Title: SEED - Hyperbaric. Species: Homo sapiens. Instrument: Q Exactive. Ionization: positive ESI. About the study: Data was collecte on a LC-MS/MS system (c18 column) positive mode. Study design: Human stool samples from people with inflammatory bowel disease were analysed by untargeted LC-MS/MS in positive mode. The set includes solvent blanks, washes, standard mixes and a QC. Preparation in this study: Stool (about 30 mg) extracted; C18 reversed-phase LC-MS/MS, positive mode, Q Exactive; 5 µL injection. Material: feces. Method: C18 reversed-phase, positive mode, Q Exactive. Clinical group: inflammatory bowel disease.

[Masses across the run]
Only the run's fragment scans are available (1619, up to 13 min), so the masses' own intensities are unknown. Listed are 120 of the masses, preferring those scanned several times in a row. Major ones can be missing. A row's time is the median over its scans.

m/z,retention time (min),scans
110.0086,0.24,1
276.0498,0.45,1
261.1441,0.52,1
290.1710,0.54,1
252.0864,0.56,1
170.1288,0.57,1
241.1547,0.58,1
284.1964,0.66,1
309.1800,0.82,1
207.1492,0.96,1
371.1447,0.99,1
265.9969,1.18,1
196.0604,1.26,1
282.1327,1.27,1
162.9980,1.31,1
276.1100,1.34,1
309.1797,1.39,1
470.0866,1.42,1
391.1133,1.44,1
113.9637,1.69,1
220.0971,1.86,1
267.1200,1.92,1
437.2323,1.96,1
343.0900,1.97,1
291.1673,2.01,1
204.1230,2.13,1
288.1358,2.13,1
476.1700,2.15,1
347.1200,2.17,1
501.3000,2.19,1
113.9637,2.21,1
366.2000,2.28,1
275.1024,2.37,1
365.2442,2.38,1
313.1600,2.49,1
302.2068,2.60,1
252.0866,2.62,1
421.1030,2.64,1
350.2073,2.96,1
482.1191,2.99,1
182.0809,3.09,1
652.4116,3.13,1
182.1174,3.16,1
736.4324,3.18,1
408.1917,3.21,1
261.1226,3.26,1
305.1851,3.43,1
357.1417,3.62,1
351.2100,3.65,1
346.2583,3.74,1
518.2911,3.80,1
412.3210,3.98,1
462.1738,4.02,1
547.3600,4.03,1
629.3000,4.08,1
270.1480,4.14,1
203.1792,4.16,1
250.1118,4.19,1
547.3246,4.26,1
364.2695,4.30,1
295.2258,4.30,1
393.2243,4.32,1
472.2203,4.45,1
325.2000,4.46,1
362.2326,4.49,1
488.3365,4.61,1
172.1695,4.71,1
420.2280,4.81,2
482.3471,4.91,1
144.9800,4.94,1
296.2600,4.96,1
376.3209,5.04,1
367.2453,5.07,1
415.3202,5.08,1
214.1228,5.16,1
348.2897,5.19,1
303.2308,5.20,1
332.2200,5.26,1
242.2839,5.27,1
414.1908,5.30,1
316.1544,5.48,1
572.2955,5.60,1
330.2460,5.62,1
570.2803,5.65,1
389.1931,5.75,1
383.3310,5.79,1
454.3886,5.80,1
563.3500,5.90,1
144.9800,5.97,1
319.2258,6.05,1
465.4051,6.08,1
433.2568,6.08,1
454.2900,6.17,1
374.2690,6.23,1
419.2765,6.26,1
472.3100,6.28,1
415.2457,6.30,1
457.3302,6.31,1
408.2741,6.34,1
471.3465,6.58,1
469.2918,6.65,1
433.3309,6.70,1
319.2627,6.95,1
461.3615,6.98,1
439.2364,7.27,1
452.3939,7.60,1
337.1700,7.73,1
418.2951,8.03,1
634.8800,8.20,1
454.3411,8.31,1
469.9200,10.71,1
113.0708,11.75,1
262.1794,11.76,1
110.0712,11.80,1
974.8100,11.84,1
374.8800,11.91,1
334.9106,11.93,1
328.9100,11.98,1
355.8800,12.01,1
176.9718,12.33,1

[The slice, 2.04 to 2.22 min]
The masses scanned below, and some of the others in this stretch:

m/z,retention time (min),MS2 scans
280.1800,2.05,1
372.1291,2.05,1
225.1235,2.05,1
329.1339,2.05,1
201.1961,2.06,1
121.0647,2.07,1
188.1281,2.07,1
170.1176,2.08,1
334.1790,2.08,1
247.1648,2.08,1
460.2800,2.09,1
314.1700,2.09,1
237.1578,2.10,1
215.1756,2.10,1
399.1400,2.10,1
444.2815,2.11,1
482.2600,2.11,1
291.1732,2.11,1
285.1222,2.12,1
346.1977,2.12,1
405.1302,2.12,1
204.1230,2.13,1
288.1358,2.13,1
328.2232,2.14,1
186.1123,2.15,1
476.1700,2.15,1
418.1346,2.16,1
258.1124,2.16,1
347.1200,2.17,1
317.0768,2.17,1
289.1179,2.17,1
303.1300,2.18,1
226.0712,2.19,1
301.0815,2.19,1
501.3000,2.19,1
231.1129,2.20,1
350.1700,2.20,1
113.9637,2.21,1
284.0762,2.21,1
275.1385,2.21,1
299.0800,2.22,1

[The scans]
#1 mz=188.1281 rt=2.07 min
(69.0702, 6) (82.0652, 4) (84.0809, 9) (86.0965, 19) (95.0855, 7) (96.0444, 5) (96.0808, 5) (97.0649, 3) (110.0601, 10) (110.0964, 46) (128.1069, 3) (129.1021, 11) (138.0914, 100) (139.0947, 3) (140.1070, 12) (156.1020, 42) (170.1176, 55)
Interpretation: Likely formula C9H17NO3 ([M+H]+, ion C9H18NO3+).
Peaks: 69.0702 C5H9+ | 82.0652 C5H8N+ | 84.0809 C5H10N+ | 86.0965 C5H12N+ | 95.0855 C7H11+ (loss of C2H7NO3) | 96.0444 C5H6NO+ | 96.0808 C6H10N+ (loss of C3H8O3) | 110.0601 C6H8NO+ | 110.0964 C7H12N+ (loss of C2H6O3) | 138.0914 C8H12NO+ | 140.1070 C8H14NO+ (loss of CH4O2) | 156.1020 C8H14NO2+ (loss of CH4O) | 170.1176 C9H16NO2+ (loss of H2O)

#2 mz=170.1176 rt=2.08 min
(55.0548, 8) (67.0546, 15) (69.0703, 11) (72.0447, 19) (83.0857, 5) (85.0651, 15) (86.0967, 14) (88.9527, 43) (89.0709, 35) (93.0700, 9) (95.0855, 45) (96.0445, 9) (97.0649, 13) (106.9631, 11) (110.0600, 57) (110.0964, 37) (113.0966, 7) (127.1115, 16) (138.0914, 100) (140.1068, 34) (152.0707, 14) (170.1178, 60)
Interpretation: Comes out with scan 1, and together they fit one molecule, C9H17NO3, as [M+H]+ there and [M+H-H2O]+ here. So this ion is probably C9H16NO2+.
Peaks: 55.0548 C4H7+ | 67.0546 C5H7+ | 69.0703 C5H9+ | 72.0447 C3H6NO+ (loss of C6H10O) | 83.0857 C6H11+ (loss of C3H5NO2) | 85.0651 C5H9O+ (loss of C4H7NO) | 86.0967 C5H12N+ (loss of C4H4O2) | 93.0700 C7H9+ (loss of C2H7NO2) | 95.0855 C7H11+ (loss of C2H5NO2) | 96.0445 C5H6NO+ (loss of C4H10O) | 97.0649 C6H9O+ (loss of C3H7NO) | 110.0600 C6H8NO+ (loss of C3H8O) | 110.0964 C7H12N+ (loss of C2H4O2) | 113.0966 C7H13O+ (loss of C2H3NO) | 127.1115 C8H15O+ (loss of HNCO) | 138.0914 C8H12NO+ (loss of CH4O) | 140.1068 C8H14NO+ (loss of CH2O) | 170.1178 C9H16NO2+ (precursor)

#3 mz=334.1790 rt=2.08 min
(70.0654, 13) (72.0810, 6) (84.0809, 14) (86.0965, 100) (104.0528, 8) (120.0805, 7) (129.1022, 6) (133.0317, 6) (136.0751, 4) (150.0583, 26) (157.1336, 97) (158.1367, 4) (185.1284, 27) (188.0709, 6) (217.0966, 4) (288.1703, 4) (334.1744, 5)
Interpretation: Likely formula C14H27N3O4S ([M+H]+, ion C14H28N3O4S+).
Peaks: 70.0654 C4H8N+ | 72.0810 C4H10N+ | 84.0809 C5H10N+ | 86.0965 C5H12N+ | 104.0528 C4H10NS+ | 120.0805 C8H10N+ | 129.1022 C6H13N2O+ | 133.0317 C5H9O2S+ | 150.0583 C5H12NO2S+ | 157.1336 C8H17N2O+ | 185.1284 C9H17N2O2+

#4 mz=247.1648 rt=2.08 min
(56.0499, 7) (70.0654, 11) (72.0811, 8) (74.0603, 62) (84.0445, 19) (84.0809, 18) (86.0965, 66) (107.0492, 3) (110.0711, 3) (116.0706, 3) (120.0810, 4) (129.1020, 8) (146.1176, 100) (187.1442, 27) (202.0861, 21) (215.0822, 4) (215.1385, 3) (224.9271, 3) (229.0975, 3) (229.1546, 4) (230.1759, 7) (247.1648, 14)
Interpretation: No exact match. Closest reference: Thr-Ile, CCC(C)C(NC(=O)C(N)C(C)O)C(=O)O ([M+H]+ 233.1496), shifted by +14.0157 (+CH2). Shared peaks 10, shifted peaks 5. So [M+H]+ of C11H22N2O4. Reads as one more CH2 (methylated form or homolog). The formula is firmer than the structure.
Peaks: 56.0499 C3H6N+ | 70.0654 C4H8N+ | 72.0811 C4H10N+ | 74.0603 C3H8NO+ | 84.0445 C4H6NO+ | 84.0809 C5H10N+ | 86.0965 C5H12N+ | 116.0706 C5H10NO2+ | 120.0810 C8H10N+ | 129.1020 C6H13N2O+ | 146.1176 C7H16NO2+ | 187.1442 C9H19N2O2+ (loss of C2H4O2) | 215.1385 C10H19N2O3+ (loss of CH4O) | 229.1546 C11H21N2O3+ (loss of H2O) | 247.1648 C11H23N2O4+ (precursor)

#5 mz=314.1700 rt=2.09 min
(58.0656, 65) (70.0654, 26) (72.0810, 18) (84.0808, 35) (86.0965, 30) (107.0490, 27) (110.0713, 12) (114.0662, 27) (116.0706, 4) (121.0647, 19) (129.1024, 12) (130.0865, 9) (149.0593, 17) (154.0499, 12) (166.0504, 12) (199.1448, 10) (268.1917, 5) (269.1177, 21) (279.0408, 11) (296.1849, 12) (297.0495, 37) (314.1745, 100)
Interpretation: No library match. Formula: undetermined. Small ions: 154.0499 C7H8NO3+, 130.0865 C6H12NO2+, 129.1024 C6H13N2O+, 121.0647 C8H9O+, 116.0706 C5H10NO2+, 114.0662 C4H8N3O+, 110.0713 C5H8N3+, 107.0490 C7H7O+, 86.0965 C5H12N+, 84.0808 C5H10N+, 72.0810 C4H10N+, 70.0654 C4H8N+, 58.0656 C3H8N+.

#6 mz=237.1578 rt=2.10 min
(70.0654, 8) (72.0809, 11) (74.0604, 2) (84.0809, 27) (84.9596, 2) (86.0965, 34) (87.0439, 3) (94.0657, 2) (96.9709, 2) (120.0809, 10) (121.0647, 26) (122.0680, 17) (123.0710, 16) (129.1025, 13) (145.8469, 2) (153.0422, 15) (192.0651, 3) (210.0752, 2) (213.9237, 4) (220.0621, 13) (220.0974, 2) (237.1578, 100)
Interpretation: [M+Na]+ of C11H22N2O2; best candidate, uncertain: N-[5-(propanoylamino)pentyl]propanamide, CCC(=O)NCCCCCNC(=O)CC. Likely class: Carboxylic acids and derivatives. Another ion of the same compound would help confirm this.
Peaks: 70.0654 C4H8N+ | 72.0809 C4H10N+ | 74.0604 C3H8NO+ | 84.0809 C5H10N+ | 86.0965 C5H12N+ | 87.0439 C4H7O2+ | 94.0657 C6H8N+ | 120.0809 C8H10N+ | 121.0647 C8H9O+ | 129.1025 C6H13N2O+ | 237.1578 C11H22N2NaO2+ (precursor)

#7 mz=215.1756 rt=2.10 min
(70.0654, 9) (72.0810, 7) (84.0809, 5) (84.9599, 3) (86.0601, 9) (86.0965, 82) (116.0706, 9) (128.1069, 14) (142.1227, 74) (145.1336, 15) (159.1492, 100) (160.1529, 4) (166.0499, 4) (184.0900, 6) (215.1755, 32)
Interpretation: Elutes with scan 6, and the two masses fit one molecule, C11H22N2O2, as [M+Na]+ there and [M+H]+ here. Likely N-[5-(propanoylamino)pentyl]propanamide, CCC(=O)NCCCCCNC(=O)CC (C11H22N2O2, [M+H]+). Likely class: Carboxylic acids and derivatives.
Chance of each structure for C11H22N2O2 [M+H]+: N-[5-(propanoylamino)pentyl]propanamide, CCC(=O)NCCCCCNC(=O)CC 74% | none of these 26%
Peaks: 70.0654 C4H8N+ | 72.0810 C4H10N+ | 84.0809 C5H10N+ | 86.0601 C4H8NO+ (piece *CNC(=O)CC) | 86.0965 C5H12N+ | 116.0706 C5H10NO2+ (loss of C6H13N) | 128.1069 C7H14NO+ (piece *CCCCNC(=O)CC) | 142.1227 C8H16NO+ (piece *CCCCCNC(=O)CC) | 145.1336 C7H17N2O+ (loss of C4H6O) | 159.1492 C8H19N2O+ (piece *NCCCCCNC(=O)CC) | 215.1755 C11H23N2O2+ (precursor)

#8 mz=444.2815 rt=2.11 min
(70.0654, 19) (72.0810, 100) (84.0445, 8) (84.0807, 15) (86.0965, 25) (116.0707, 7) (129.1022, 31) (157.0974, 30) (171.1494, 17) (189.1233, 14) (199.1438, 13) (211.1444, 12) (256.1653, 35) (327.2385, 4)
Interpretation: Likely formula C20H37N5O6 ([M+H]+, ion C20H38N5O6+). Likely class: Carboxylic acids and derivatives.
Chance of each structure for C20H37N5O6 [M+H]+: CC(NC(=O)C(NC(=O)C(NC(=O)C(NC(=O)CN)C(C)C)C(C)C)C(C)C)C(=O)O (in silico) 12% | CC(NC(=O)C(NC(=O)C(NC(=O)CN)C(C)C)C(C)C)C(=O)NC(C(=O)O)C(C)C (in silico) 3% | none of these 85%
Peaks: 70.0654 C4H8N+ | 72.0810 C4H10N+ | 84.0445 C4H6NO+ | 84.0807 C5H10N+ | 86.0965 C5H12N+ | 116.0707 C5H10NO2+ | 129.1022 C6H13N2O+ | 157.0974 C7H13N2O2+ | 171.1494 C9H19N2O+ | 189.1233 C8H17N2O3+ | 199.1438 C10H19N2O2+ | 211.1444 C11H19N2O2+ | 256.1653 C12H22N3O3+

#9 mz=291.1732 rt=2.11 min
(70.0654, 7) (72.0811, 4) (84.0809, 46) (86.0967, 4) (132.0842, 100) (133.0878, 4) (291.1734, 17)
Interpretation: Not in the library, but it fragments like Met-Leu (CSCCC(N)C(=O)NC(CC(C)C)C(=O)O) offset by +28.0313 = +C2H4. (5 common, 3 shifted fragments) Formula C13H26N2O3S, [M+H]+. The link is tentative.
Peaks: 70.0654 C4H8N+ | 84.0809 C5H10N+ | 86.0967 C5H12N+ | 132.0842 C6H14NS+ | 291.1734 C13H27N2O3S+ (precursor)

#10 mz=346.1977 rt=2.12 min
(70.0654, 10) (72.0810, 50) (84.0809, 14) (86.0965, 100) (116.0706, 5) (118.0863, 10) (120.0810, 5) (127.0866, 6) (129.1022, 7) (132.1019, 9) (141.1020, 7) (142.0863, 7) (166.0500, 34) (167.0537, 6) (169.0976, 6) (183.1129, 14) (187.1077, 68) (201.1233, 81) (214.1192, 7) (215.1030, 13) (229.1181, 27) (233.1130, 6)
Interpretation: Likely formula C15H27N3O6 ([M+H]+, ion C15H28N3O6+). Likely class: Polypeptides.
Chance of each structure for C15H27N3O6 [M+H]+: Val-Asp-Ile, CCC(C)C(NC(=O)C(CC(=O)O)NC(=O)C(N)C(C)C)C(=O)O 9% | Val-Asp-Leu, CC(C)CC(NC(=O)C(CC(=O)O)NC(=O)C(N)C(C)C)C(=O)O 7% | none of these 84%
Peaks: 70.0654 C4H8N+ | 72.0810 C4H10N+ | 84.0809 C5H10N+ | 86.0965 C5H12N+ | 116.0706 C5H10NO2+ | 118.0863 C5H12NO2+ | 120.0810 C8H10N+ | 127.0866 C6H11N2O+ | 129.1022 C6H13N2O+ | 132.1019 C6H14NO2+ | 141.1020 C7H13N2O+ | 142.0863 C7H12NO2+ | 166.0500 C8H8NO3+ | 169.0976 C8H13N2O2+ | 183.1129 C9H15N2O2+ | 187.1077 C8H15N2O3+ | 201.1233 C9H17N2O3+ | 214.1192 C9H16N3O3+ | 215.1030 C9H15N2O4+ | 229.1181 C10H17N2O4+ | 233.1130 C9H17N2O5+

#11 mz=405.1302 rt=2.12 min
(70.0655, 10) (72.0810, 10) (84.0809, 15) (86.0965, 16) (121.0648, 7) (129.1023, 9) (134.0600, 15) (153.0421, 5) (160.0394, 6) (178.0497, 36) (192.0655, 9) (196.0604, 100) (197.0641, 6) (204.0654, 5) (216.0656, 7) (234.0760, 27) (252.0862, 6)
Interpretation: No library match. Ranked ion formulas (unconfirmed): C19H21N2O8+, score 0.22. Small ions: 129.1023 C6H13N2O+, 121.0648 C8H9O+, 86.0965 C5H12N+, 84.0809 C5H10N+, 72.0810 C4H10N+, 70.0655 C4H8N+.

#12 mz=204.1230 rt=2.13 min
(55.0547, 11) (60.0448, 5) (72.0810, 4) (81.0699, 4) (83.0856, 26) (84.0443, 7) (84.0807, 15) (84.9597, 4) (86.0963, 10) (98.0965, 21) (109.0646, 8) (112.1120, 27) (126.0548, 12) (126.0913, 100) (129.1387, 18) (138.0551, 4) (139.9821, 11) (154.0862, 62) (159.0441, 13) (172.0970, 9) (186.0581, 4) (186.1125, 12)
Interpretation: Composition C9H18NO4+; not identified further.
Peaks: 55.0547 C4H7+ | 60.0448 C2H6NO+ | 83.0856 C6H11+ | 84.0443 C4H6NO+ | 84.0807 C5H10N+ | 86.0963 C5H12N+ | 98.0965 C6H12N+ | 109.0646 C7H9O+ | 112.1120 C7H14N+ (loss of C2H4O4) | 126.0548 C6H8NO2+ | 126.0913 C7H12NO+ (loss of C2H6O3) | 154.0862 C8H12NO2+ | 172.0970 C8H14NO3+ (loss of CH4O) | 186.1125 C9H16NO3+ (loss of H2O)

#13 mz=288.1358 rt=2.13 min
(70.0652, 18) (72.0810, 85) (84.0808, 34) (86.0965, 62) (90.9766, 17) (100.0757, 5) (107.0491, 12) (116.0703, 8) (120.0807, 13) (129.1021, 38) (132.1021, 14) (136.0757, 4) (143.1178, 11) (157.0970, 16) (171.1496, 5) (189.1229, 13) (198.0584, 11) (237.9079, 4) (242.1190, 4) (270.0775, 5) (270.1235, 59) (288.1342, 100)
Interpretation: Ion formula probably C15H18N3O3+.
Peaks: 70.0652 C4H8N+ | 72.0810 C4H10N+ | 84.0808 C5H10N+ | 86.0965 C5H12N+ | 100.0757 C5H10NO+ | 107.0491 C7H7O+ | 116.0703 C5H10NO2+ | 120.0807 C8H10N+ | 129.1021 C6H13N2O+ | 136.0757 C8H10NO+ | 157.0970 C7H13N2O2+ | 270.1235 C15H16N3O2+ (loss of H2O) | 288.1342 C15H18N3O3+ (precursor)

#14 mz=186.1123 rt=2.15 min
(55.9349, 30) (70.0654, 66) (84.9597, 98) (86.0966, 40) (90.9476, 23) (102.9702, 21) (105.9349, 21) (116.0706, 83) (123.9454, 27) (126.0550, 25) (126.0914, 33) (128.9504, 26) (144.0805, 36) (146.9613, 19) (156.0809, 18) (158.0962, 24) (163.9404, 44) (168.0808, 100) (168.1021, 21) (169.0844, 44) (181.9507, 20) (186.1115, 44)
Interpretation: Likely formula C9H15NO3 ([M+H]+, ion C9H16NO3+). Much of the strong signal is not assigned to this ion.

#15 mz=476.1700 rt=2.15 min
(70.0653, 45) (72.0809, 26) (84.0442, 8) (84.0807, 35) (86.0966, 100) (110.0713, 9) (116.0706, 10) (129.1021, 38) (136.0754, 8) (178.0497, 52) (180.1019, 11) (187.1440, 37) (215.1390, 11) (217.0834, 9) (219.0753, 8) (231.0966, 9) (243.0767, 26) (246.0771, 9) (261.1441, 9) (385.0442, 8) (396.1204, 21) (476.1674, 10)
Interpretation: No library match. Ranked ion formulas (unconfirmed): C19H30N3O9S+, score 0.10. Small ions: 116.0706 C5H10NO2+, 110.0713 C5H8N3+, 86.0966 C5H12N+, 84.0807 C5H10N+, 84.0442 C4H6NO+, 72.0809 C4H10N+, 70.0653 C4H8N+.

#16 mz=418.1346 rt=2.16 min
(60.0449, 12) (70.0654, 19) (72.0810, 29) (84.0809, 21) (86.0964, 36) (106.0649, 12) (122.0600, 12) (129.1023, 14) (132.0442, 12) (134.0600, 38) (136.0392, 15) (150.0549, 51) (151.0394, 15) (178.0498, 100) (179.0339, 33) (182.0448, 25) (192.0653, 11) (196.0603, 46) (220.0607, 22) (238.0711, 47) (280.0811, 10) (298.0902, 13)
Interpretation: Composition C17H24NO11+; not identified further.
Peaks: 60.0449 C2H6NO+ | 70.0654 C4H8N+ | 72.0810 C4H10N+ | 84.0809 C5H10N+ | 86.0964 C5H12N+ | 106.0649 C7H8N+ | 122.0600 C7H8NO+ | 132.0442 C8H6NO+ | 134.0600 C8H8NO+ | 136.0392 C7H6NO2+ | 150.0549 C8H8NO2+ | 151.0394 C8H7O3+ | 178.0498 C9H8NO3+ | 179.0339 C9H7O4+ | 182.0448 C8H8NO4+ | 192.0653 C10H10NO3+ | 196.0603 C9H10NO4+ | 220.0607 C11H10NO4+ | 238.0711 C11H12NO5+ | 280.0811 C13H14NO6+

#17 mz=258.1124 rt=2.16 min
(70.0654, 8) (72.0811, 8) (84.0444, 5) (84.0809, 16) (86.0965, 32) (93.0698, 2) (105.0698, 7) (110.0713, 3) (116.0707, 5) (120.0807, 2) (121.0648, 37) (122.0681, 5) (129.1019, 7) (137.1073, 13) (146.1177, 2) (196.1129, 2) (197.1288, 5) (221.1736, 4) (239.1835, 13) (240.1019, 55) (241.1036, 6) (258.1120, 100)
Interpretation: Ion formula probably C15H16NO3+.
Peaks: 70.0654 C4H8N+ | 72.0811 C4H10N+ | 84.0444 C4H6NO+ | 84.0809 C5H10N+ | 105.0698 C8H9+ | 116.0707 C5H10NO2+ | 120.0807 C8H10N+ | 121.0648 C8H9O+ | 196.1129 C14H14N+ (loss of CH2O3) | 240.1019 C15H14NO2+ (loss of H2O) | 258.1120 C15H16NO3+ (precursor)

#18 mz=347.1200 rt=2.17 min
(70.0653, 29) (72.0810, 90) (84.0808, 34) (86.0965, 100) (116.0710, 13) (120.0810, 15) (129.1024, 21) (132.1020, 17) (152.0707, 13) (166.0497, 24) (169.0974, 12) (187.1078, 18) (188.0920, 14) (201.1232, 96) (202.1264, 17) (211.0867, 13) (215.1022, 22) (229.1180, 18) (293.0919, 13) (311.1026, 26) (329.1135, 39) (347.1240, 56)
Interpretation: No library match. Ranked ion formulas (unconfirmed): C12H19N4O8+, score 0.20. Small ions: 169.0974 C8H13N2O2+, 152.0707 C8H10NO2+, 132.1020 C6H14NO2+, 129.1024 C6H13N2O+, 120.0810 C8H10N+, 116.0710 C5H10NO2+, 86.0965 C5H12N+, 84.0808 C5H10N+, 72.0810 C4H10N+, 70.0653 C4H8N+.

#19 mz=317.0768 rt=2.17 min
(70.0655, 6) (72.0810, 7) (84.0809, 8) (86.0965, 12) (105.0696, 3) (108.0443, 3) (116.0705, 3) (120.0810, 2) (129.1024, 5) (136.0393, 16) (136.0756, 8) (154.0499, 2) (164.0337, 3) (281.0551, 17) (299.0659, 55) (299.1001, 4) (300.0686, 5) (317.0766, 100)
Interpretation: Likely formula C15H12N2O6 ([M+H]+, ion C15H13N2O6+). Likely class: Benzene and substituted derivatives.
Peaks: 105.0696 C8H9+ | 108.0443 C6H6NO+ | 136.0393 C7H6NO2+ | 164.0337 C8H6NO3+ | 281.0551 C15H9N2O4+ (loss of 2 H2O) | 299.0659 C15H11N2O5+ (loss of H2O) | 317.0766 C15H13N2O6+ (precursor)

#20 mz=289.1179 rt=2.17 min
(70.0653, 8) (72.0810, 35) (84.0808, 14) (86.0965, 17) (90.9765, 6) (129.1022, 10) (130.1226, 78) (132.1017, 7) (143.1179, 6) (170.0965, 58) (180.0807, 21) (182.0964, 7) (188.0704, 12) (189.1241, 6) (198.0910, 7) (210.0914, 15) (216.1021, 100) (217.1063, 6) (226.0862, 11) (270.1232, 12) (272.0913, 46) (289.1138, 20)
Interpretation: [M+H]+ of C15H16N2O4; best candidate, uncertain: O=C(O)CCC1NC(C(=O)O)Cc2c1[nH]c1ccccc21. Likely class: Harmala alkaloids.
Chance of each structure for C15H16N2O4 [M+H]+: O=C(O)CCC1NC(C(=O)O)Cc2c1[nH]c1ccccc21 53% | O=C(O)CCC1(C(=O)O)NCCc2c1[nH]c1ccccc21 4% | none of these 43%
Peaks: 70.0653 C4H8N+ | 72.0810 C4H10N+ | 84.0808 C5H10N+ | 86.0965 C5H12N+ | 170.0965 C12H12N+ | 180.0807 C13H10N+ | 182.0964 C13H12N+ | 188.0704 C11H10NO2+ | 198.0910 C13H12NO+ (loss of C2H5NO3) | 210.0914 C14H12NO+ (loss of CH5NO3) | 216.1021 C13H14NO2+ (loss of C2H3NO2) | 226.0862 C14H12NO2+ (loss of CH5NO2) | 272.0913 C15H14NO4+ (loss of NH3)

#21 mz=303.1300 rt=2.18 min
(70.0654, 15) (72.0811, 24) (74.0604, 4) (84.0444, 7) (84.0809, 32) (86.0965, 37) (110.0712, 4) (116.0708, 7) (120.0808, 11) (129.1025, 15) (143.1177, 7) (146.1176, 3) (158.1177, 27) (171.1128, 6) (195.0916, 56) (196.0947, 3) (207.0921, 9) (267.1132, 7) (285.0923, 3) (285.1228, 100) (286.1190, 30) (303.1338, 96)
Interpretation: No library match. Formula: undetermined. Small ions: 171.1128 C8H15N2O2+, 158.1177 C8H16NO2+, 129.1025 C6H13N2O+, 120.0808 C8H10N+, 116.0708 C5H10NO2+, 86.0965 C5H12N+, 84.0809 C5H10N+, 84.0444 C4H6NO+, 72.0811 C4H10N+, 70.0654 C4H8N+.

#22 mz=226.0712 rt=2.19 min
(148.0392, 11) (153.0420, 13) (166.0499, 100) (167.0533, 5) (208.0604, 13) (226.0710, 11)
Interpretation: Likely formula C10H11NO5 ([M+H]+, ion C10H12NO5+). Likely class: Carboxylic acids and derivatives.
Chance of each structure for C10H11NO5 [M+H]+: O=C(O)CCNc1cc(C(=O)O)ccc1O (in silico) 20% | none of these 80%
Peaks: 148.0392 C8H6NO2+ (loss of C2H6O3) | 153.0420 C7H7NO3+• | 166.0499 C8H8NO3+ (loss of C2H4O2) | 208.0604 C10H10NO4+ (loss of H2O) | 226.0710 C10H12NO5+ (precursor)

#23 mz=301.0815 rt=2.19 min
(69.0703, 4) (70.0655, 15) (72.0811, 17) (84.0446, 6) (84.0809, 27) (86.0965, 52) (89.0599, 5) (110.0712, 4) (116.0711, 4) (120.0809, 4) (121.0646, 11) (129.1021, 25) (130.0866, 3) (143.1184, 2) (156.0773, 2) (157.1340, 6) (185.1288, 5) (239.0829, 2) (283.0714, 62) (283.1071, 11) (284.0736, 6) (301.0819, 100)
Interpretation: Likely formula C15H12N2O5 ([M+H]+, ion C15H13N2O5+).

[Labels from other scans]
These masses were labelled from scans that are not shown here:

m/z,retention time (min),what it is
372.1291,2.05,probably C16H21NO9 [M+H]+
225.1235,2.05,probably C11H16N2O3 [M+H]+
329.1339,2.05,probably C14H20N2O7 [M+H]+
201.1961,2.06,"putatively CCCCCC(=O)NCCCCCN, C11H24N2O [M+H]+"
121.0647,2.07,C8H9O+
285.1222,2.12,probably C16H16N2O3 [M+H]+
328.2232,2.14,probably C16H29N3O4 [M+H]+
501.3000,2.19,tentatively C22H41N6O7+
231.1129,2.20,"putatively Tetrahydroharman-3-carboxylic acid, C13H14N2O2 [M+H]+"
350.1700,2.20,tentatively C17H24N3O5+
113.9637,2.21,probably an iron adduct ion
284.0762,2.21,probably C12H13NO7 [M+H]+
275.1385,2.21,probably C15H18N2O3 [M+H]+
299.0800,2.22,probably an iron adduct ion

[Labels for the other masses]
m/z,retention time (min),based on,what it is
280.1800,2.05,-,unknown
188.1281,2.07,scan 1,probably C9H17NO3 [M+H]+
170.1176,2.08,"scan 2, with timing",probably [M+H-H2O]+ of the molecule that gives 188.1281 (C9H17NO3)
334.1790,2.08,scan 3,probably C14H27N3O4S [M+H]+
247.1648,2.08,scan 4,probably C11H22N2O4 [M+H]+
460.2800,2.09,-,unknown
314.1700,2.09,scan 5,unknown
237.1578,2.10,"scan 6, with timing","probably [M+Na]+ of the molecule that gives 215.1756 (likely N-[5-(propanoylamino)pentyl]propanamide), usually a lab contaminant"
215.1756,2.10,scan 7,"likely N-[5-(propanoylamino)pentyl]propanamide, C11H22N2O2 [M+H]+, usually a lab contaminant"
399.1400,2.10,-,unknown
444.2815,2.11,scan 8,probably C20H37N5O6 [M+H]+
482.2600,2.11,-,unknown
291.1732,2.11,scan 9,probably C13H26N2O3S [M+H]+
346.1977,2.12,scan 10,probably C15H27N3O6 [M+H]+
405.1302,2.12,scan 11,unknown
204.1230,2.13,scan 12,C9H18NO4+
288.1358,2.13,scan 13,tentatively C15H18N3O3+
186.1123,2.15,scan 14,probably C9H15NO3 [M+H]+ (the spectrum may be mixed)
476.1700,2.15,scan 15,unknown
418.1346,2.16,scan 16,C17H24NO11+
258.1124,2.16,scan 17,tentatively C15H16NO3+
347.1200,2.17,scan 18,unknown
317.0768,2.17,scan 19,probably C15H12N2O6 [M+H]+
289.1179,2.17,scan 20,"tentatively O=C(O)CCC1NC(C(=O)O)Cc2c1[nH]c1ccccc21, C15H16N2O4 [M+H]+"
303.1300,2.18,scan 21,unknown
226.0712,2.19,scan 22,probably C10H11NO5 [M+H]+
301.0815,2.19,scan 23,probably C15H12N2O5 [M+H]+

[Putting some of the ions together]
- At 2.07 min, 2 masses probably come from one molecule, C9H17NO3: 188.1281 [M+H]+ and 170.1176 [M+H-H2O]+.
- At 2.10 min, 2 masses probably come from one molecule, likely N-[5-(propanoylamino)pentyl]propanamide (C11H22N2O2), usually a lab contaminant: 215.1756 [M+H]+ and 237.1578 [M+Na]+.